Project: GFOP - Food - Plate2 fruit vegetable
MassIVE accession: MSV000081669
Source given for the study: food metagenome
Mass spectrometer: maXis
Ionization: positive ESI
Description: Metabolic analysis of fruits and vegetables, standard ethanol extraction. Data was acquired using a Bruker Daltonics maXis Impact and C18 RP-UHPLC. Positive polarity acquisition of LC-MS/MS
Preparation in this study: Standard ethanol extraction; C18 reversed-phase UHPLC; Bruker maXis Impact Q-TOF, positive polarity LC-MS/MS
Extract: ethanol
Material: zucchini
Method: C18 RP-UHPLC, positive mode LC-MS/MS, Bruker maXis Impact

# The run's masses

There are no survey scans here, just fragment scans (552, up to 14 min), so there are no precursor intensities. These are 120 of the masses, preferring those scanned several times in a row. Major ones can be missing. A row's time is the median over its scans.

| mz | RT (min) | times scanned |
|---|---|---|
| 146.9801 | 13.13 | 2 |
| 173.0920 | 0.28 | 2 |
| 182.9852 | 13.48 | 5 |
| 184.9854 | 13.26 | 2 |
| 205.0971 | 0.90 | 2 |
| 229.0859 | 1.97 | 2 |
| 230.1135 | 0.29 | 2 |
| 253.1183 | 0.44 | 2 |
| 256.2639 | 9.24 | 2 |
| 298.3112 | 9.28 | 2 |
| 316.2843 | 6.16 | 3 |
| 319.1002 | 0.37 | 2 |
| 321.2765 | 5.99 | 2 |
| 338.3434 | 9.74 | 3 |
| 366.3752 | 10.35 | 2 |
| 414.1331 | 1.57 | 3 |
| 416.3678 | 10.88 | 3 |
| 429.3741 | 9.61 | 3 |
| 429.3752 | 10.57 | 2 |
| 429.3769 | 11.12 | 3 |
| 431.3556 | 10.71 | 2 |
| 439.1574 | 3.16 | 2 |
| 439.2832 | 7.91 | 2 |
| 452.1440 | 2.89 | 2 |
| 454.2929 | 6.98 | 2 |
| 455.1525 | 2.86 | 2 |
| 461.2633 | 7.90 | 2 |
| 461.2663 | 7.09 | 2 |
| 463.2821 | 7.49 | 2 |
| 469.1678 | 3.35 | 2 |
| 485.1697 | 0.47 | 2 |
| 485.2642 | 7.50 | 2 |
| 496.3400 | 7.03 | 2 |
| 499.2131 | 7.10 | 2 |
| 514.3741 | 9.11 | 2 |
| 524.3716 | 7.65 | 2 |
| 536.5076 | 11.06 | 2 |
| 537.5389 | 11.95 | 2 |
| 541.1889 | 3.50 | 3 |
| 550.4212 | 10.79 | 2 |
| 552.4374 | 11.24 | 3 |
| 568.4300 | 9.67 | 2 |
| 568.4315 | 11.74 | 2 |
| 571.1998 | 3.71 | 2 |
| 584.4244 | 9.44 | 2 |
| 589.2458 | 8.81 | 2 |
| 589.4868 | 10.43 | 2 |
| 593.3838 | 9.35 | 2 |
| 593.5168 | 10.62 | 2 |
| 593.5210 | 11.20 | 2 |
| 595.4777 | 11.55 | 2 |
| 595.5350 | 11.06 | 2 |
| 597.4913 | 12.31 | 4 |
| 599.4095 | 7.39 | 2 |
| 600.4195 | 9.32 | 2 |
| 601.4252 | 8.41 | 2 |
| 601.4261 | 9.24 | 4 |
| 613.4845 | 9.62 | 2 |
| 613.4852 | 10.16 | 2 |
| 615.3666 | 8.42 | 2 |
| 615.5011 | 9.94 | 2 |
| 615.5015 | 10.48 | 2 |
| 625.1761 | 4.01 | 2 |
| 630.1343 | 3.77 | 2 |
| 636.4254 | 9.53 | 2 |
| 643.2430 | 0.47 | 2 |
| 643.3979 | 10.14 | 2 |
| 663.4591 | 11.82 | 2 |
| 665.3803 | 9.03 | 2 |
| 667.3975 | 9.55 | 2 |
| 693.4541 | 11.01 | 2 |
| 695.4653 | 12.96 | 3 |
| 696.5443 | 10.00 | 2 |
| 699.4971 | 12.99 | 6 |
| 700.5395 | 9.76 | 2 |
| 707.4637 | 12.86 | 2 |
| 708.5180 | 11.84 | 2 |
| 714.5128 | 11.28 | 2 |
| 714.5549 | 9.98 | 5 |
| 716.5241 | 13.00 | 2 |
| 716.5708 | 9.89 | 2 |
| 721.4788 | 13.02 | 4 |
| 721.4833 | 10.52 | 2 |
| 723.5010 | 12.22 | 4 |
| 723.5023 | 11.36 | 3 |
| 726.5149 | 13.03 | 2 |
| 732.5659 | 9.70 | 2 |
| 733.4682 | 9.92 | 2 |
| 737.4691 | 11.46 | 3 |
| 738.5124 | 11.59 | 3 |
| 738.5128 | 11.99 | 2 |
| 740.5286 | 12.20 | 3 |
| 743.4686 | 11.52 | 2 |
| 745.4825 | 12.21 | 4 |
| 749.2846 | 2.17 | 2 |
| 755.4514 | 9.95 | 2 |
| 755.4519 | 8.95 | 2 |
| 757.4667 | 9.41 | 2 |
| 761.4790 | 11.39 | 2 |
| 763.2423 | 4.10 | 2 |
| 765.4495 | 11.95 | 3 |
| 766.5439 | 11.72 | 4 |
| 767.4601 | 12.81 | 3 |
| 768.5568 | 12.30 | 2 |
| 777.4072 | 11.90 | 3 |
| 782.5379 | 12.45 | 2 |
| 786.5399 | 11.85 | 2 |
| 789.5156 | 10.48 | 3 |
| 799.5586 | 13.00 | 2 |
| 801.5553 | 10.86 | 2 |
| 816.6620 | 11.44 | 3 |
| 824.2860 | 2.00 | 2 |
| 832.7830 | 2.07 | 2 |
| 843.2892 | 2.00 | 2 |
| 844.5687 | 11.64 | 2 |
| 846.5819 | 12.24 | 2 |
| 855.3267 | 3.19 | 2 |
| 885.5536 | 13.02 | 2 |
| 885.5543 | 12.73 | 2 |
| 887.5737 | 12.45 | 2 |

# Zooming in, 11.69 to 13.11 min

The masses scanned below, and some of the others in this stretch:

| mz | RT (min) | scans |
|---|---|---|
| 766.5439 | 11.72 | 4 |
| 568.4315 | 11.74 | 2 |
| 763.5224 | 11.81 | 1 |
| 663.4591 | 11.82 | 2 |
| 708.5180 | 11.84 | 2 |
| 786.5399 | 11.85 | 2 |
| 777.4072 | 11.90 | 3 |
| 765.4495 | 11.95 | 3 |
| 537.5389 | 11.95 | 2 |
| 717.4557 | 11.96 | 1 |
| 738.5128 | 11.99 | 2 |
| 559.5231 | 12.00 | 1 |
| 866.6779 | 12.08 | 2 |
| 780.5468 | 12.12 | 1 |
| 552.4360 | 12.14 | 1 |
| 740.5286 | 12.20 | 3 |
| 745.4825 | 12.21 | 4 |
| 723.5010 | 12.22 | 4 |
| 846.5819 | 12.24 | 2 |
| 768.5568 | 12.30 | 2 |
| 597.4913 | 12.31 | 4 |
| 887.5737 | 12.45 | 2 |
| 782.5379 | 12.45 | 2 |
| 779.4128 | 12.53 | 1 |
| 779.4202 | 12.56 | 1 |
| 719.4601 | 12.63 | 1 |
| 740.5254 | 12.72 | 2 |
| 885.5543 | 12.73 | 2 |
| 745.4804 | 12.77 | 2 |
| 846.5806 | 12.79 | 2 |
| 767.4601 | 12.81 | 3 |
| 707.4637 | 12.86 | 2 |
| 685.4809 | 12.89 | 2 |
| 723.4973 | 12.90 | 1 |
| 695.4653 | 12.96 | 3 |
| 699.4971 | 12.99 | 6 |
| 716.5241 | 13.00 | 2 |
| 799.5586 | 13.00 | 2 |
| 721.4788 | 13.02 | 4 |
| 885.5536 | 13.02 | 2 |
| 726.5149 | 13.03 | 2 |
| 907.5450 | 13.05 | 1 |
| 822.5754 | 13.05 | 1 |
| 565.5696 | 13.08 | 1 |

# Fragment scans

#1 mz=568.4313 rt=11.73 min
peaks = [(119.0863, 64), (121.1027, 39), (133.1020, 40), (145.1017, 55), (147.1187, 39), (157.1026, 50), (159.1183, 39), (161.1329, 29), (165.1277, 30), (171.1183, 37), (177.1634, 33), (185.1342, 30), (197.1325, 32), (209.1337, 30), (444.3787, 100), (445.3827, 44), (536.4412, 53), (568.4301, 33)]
Low-mass fragments fit 161.1329 C12H17+, 145.1017 C11H13+, 133.1020 C10H13+, 119.0863 C9H11+.

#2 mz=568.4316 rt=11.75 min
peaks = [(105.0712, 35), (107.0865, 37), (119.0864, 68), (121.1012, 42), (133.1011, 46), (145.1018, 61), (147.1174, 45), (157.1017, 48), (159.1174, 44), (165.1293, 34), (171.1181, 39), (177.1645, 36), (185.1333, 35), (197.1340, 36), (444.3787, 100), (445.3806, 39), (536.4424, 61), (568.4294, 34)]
Low-mass fragments fit 159.1174 C12H15+, 157.1017 C12H13+, 147.1174 C11H15+, 145.1018 C11H13+, 133.1011 C10H13+, 121.1012 C9H13+, 119.0864 C9H11+, 107.0865 C8H11+.

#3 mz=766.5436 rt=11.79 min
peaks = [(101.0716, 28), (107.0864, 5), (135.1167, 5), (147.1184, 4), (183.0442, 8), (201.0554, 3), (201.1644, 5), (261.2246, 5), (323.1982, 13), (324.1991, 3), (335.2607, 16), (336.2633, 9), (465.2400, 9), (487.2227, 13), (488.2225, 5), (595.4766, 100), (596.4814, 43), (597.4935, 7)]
Low-mass fragments fit 135.1167 C10H15+, 101.0716 C4H9N2O+.

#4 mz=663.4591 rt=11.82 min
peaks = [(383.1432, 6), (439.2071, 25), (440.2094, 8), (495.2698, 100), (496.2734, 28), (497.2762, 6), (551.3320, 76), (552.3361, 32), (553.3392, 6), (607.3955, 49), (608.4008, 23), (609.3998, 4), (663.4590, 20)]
[M+H]+ of C42H63O4P, probably Tris(2,4-di-tert-butylphenyl)phosphate, CC(C)(C)c1ccc(OP(=O)(Oc2ccc(C(C)(C)C)cc2C(C)(C)C)Oc2ccc(C(C)(C)C)cc2C(C)(C)C)c(C(C)(C)C)c1.
Possible structures for C42H63O4P [M+H]+ (probability): Tris(2,4-di-tert-butylphenyl)phosphate, CC(C)(C)c1ccc(OP(=O)(Oc2ccc(C(C)(C)C)cc2C(C)(C)C)Oc2ccc(C(C)(C)C)cc2C(C)(C)C)c(C(C)(C)C)c1 (0.84); none of these (0.16)
Annotated peaks: 663.4590: C42H64O4P+ precursor; 607.3955: C38H56O4P+ loss of C4H8; 551.3320: C34H48O4P+; 383.1432: C22H24O4P+

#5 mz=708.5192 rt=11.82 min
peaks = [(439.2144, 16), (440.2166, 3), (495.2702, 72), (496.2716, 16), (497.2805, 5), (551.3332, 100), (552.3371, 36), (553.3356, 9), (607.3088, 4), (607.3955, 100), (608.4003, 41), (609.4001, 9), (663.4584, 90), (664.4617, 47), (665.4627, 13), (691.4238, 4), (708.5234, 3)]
Candidate ion formulas, none certain: C37H75NO9P+, score 0.33.

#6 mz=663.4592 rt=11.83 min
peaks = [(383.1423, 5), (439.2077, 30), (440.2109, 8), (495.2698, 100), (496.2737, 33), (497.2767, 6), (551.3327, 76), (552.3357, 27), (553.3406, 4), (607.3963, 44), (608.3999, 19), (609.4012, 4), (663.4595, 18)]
[M+H]+ of C42H63O4P, probably Tris(2,4-di-tert-butylphenyl)phosphate, CC(C)(C)c1ccc(OP(=O)(Oc2ccc(C(C)(C)C)cc2C(C)(C)C)Oc2ccc(C(C)(C)C)cc2C(C)(C)C)c(C(C)(C)C)c1.

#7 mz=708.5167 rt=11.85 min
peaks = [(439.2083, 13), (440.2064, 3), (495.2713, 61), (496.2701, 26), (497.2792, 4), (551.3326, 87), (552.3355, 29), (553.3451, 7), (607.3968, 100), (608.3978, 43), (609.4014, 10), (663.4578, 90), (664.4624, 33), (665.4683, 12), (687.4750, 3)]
Candidate ion formulas, none certain: C37H75NO9P+, score 0.63. The first would be C37H74NO9P as [M+H]+. Assuming C37H75NO9P+: fragments: 663.4578 C35H68O9P+, 607.3968 C31H60O9P+, 551.3326 C27H52O9P+, 496.2701 C22H43NO9P+, 495.2713 C23H44O9P+, 439.2083 C19H36O9P+. Precursor loses C2H7N to 663.4578.

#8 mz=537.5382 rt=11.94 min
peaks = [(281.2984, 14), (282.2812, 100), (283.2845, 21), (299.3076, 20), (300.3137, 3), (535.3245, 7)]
Tentatively N-[2-(hexadecanoylamino)ethyl]hexadecanamide, CCCCCCCCCCCCCCCC(=O)NCCNC(=O)CCCCCCCCCCCCCCC or a related isomer (C34H68N2O2, [M+H]+).
Annotated peaks: 299.3076: C18H39N2O+; 282.2812: C18H36NO+

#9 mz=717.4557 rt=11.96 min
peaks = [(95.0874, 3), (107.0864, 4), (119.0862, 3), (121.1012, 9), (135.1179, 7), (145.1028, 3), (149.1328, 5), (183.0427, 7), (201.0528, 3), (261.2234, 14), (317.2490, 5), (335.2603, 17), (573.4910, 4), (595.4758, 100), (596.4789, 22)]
Low-mass fragments fit 149.1328 C11H17+, 135.1179 C10H15+, 121.1012 C9H13+.

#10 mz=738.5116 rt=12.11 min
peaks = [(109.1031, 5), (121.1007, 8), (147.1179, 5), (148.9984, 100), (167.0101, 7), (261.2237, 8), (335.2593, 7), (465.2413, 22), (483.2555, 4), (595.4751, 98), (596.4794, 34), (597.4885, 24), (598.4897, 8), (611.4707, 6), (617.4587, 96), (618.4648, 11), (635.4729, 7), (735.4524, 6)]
Ion formula probably C41H73NO8P+.
Annotated peaks: 617.4587: C37H64NO4P+•; 611.4707: C39H63O5+; 597.4885: C39H65O4+; 595.4751: C39H63O4+; 465.2413: C25H38O6P+; 335.2593: C21H35O3+; 167.0101: C4H8O5P+; 147.1179: C11H15+; 121.1007: C9H13+

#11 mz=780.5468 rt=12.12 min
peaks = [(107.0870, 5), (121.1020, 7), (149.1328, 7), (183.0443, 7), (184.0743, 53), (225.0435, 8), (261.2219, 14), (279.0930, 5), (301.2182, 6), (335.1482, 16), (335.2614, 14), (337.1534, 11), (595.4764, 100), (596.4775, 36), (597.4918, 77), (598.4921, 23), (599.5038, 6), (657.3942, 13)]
Low-mass fragments fit 149.1328 C11H17+, 121.1020 C9H13+.

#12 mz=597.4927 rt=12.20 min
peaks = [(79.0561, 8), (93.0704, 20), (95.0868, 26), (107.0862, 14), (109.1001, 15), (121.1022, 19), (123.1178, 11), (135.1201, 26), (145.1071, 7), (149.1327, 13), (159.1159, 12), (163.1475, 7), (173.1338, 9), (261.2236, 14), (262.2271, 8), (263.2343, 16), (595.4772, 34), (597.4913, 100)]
Low-mass fragments fit 173.1338 C13H17+, 163.1475 C12H19+, 149.1327 C11H17+, 123.1178 C9H15+, 121.1022 C9H13+, 107.0862 C8H11+, 93.0704 C7H9+.

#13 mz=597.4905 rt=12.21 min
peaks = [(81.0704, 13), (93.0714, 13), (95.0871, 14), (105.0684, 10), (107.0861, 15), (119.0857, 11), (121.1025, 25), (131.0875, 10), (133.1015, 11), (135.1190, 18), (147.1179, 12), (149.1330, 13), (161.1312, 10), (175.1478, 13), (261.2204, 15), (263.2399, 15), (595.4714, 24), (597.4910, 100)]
Ion formula C39H65O4+; adduct and structure open.

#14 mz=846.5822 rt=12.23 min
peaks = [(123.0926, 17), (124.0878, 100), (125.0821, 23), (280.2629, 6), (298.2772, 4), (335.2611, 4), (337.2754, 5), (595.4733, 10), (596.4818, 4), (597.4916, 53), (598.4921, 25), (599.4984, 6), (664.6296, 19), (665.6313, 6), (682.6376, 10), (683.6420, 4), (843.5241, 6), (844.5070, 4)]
Low-mass fragments fit 125.0821 C5H9N4+, 123.0926 C7H11N2+.

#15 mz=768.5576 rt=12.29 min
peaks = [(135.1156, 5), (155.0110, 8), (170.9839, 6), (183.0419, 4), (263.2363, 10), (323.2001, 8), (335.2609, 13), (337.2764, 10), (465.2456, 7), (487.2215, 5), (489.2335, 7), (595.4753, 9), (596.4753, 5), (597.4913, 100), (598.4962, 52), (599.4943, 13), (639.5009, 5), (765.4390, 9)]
Ion formula probably C43H79NO8P+.
Annotated peaks: 639.5009: C41H67O5+; 263.2363: C18H31O+; 183.0419: C5H12O5P+; 170.9839: C6H4O4P+; 155.0110: C3H8O5P+

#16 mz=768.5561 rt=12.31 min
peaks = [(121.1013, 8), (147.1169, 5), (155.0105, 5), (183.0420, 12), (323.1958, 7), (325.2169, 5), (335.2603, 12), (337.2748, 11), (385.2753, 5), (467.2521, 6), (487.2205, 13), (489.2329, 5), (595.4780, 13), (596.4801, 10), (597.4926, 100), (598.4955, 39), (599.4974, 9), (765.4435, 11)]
Ion formula probably C43H79NO8P+.
Annotated peaks: 597.4926: C42H63NO+•; 596.4801: C35H67NO4P+; 385.2753: C25H37O3+; 337.2748: C21H37O3+; 335.2603: C21H35O3+; 325.2169: C22H29O2+; 183.0420: C5H12O5P+; 155.0105: C3H8O5P+; 147.1169: C11H15+; 121.1013: C9H13+

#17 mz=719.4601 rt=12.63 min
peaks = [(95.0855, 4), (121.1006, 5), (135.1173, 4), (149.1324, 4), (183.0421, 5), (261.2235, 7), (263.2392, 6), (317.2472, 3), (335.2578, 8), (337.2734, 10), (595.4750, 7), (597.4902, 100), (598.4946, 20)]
Ion formula probably C39H69NaO8P+.

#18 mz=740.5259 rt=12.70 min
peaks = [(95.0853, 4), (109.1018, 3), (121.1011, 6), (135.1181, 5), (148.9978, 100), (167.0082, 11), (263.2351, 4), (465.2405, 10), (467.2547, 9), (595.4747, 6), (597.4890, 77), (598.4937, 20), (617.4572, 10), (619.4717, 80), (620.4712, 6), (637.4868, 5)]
Ion formula probably C41H75NO8P+. This ion alone may not settle the call.
Annotated peaks: 637.4868: C41H65O5+; 620.4712: C40H62NO4+; 619.4717: C34H68O7P+; 617.4572: C34H66O7P+; 595.4747: C39H63O4+; 467.2547: C25H40O6P+; 121.1011: C9H13+; 95.0853: C7H11+

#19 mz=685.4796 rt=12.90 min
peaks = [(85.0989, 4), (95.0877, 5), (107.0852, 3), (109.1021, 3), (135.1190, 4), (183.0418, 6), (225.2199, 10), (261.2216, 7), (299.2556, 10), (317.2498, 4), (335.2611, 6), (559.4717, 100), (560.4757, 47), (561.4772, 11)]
Tentatively CCC=CCC=CCC=CCCCCCCCC(=O)OC(COC(=O)CCCCCCCCCCCCCC)COP(=O)(O)OCC or a related isomer (C38H69O8P, [M+H]+).
Annotated peaks: 559.4717: C36H63O4+; 261.2216: C18H29O+; 183.0418: C5H12O5P+

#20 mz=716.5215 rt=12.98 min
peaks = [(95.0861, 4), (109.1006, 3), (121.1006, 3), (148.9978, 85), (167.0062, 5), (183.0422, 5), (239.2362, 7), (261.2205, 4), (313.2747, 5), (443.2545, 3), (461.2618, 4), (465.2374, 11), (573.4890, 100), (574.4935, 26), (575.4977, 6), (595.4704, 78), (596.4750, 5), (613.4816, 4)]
Ion formula probably C39H75NO8P+.
Annotated peaks: 595.4704: C32H68O7P+; 573.4890: C37H65O4+; 313.2747: C19H37O3+; 261.2205: C18H29O+; 239.2362: C16H31O+; 183.0422: C5H12O5P+

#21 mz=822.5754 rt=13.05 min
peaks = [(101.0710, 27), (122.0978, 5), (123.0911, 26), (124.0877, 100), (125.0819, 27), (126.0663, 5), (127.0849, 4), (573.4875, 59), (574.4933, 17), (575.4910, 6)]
Low-mass fragments fit 125.0819 C5H9N4+, 123.0911 C7H11N2+, 101.0710 C4H9N2O+.

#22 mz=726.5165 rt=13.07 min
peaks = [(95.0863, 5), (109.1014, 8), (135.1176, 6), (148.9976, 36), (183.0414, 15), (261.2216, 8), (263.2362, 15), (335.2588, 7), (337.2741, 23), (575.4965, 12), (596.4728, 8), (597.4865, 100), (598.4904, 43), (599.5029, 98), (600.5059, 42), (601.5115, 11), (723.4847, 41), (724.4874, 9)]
Low-mass fragments fit 135.1176 C10H15+, 109.1014 C8H13+, 95.0863 C7H11+.

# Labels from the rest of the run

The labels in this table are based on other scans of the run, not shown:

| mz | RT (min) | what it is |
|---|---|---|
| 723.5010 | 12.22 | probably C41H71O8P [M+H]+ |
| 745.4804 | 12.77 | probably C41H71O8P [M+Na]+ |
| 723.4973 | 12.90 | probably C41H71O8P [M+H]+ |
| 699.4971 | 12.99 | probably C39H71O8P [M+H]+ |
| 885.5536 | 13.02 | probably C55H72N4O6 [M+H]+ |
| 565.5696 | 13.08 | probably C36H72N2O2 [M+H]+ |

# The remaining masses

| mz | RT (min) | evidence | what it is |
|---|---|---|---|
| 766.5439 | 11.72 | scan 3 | unassigned |
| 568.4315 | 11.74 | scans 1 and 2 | unassigned |
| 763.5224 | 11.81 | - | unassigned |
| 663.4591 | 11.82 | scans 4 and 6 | likely Tris(2,4-di-tert-butylphenyl)phosphate, C42H63O4P [M+H]+, usually a lab contaminant |
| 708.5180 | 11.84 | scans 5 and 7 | unassigned |
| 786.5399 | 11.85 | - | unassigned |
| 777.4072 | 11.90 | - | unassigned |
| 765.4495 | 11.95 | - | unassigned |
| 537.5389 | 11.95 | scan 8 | tentatively N-[2-(hexadecanoylamino)ethyl]hexadecanamide or an isomer, C34H68N2O2 [M+H]+, usually a lab contaminant |
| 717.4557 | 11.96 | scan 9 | unassigned |
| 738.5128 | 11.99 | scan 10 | tentatively C41H73NO8P+ |
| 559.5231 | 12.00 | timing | probably [M+Na]+ of the molecule that gives 537.5389 (tentatively N-[2-(hexadecanoylamino)ethyl]hexadecanamide or an isomer), usually a lab contaminant |
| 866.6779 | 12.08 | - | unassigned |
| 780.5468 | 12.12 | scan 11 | unassigned |
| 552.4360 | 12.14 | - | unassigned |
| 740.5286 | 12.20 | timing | probably [M+NH4]+ of the molecule that gives 723.5010 (C41H71O8P) |
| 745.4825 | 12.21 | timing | probably [M+Na]+ of the molecule that gives 723.5010 (C41H71O8P) |
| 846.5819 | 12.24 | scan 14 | unassigned |
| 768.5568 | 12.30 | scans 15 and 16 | tentatively C43H79NO8P+ |
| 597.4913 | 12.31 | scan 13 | probably C39H65O4+ |
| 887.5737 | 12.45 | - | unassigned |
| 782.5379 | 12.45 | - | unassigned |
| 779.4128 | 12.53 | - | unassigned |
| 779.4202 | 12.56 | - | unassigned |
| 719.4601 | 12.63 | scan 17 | tentatively C39H69NaO8P+ |
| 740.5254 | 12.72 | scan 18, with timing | probably [M+NH4]+ of the molecule that gives 745.4804 (C41H71O8P) |
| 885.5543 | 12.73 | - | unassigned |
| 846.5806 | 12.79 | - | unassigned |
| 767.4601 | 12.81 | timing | probably [M+2Na-H]+ of the molecule that gives 723.4973 (C41H71O8P) |
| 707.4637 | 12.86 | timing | probably [M+Na]+ of the molecule that gives 685.4809 (C38H69O8P) |
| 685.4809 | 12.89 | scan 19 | tentatively CCC=CCC=CCC=CCCCCCCCC(=O)OC(COC(=O)CCCCCCCCCCCCCC)COP(=O)(O)OCC or an isomer, C38H69O8P [M+H]+ |
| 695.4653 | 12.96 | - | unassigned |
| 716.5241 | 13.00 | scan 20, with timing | probably [M+NH4]+ of the molecule that gives 699.4971 (C39H71O8P) |
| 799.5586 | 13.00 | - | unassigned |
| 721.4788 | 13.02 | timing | probably [M+Na]+ of the molecule that gives 699.4971 (C39H71O8P) |
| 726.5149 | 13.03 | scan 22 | unassigned |
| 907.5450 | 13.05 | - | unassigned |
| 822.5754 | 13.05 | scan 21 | unassigned |

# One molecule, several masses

- At 11.95 min, 2 masses probably come from one molecule, tentatively N-[2-(hexadecanoylamino)ethyl]hexadecanamide or an isomer (C34H68N2O2), usually a lab contaminant: 537.5389 [M+H]+ and 559.5231 [M+Na]+.
- At 12.22 min, 3 masses probably come from one molecule, C41H71O8P: 723.5010 [M+H]+, 745.4825 [M+Na]+ and 740.5286 [M+NH4]+.
- At 12.77 min, 2 masses probably come from one molecule, C41H71O8P: 745.4804 [M+Na]+ and 740.5254 [M+NH4]+.
- At 12.89 min, 2 masses probably come from one molecule, tentatively CCC=CCC=CCC=CCCCCCCCC(=O)OC(COC(=O)CCCCCCCCCCCCCC)COP(=O)(O)OCC or an isomer (C38H69O8P): 685.4809 [M+H]+ and 707.4637 [M+Na]+.
- At 12.90 min, 2 masses probably come from one molecule, C41H71O8P: 723.4973 [M+H]+ and 767.4601 [M+2Na-H]+.
- At 12.99 min, 3 masses probably come from one molecule, C39H71O8P: 699.4971 [M+H]+, 721.4788 [M+Na]+ and 716.5241 [M+NH4]+.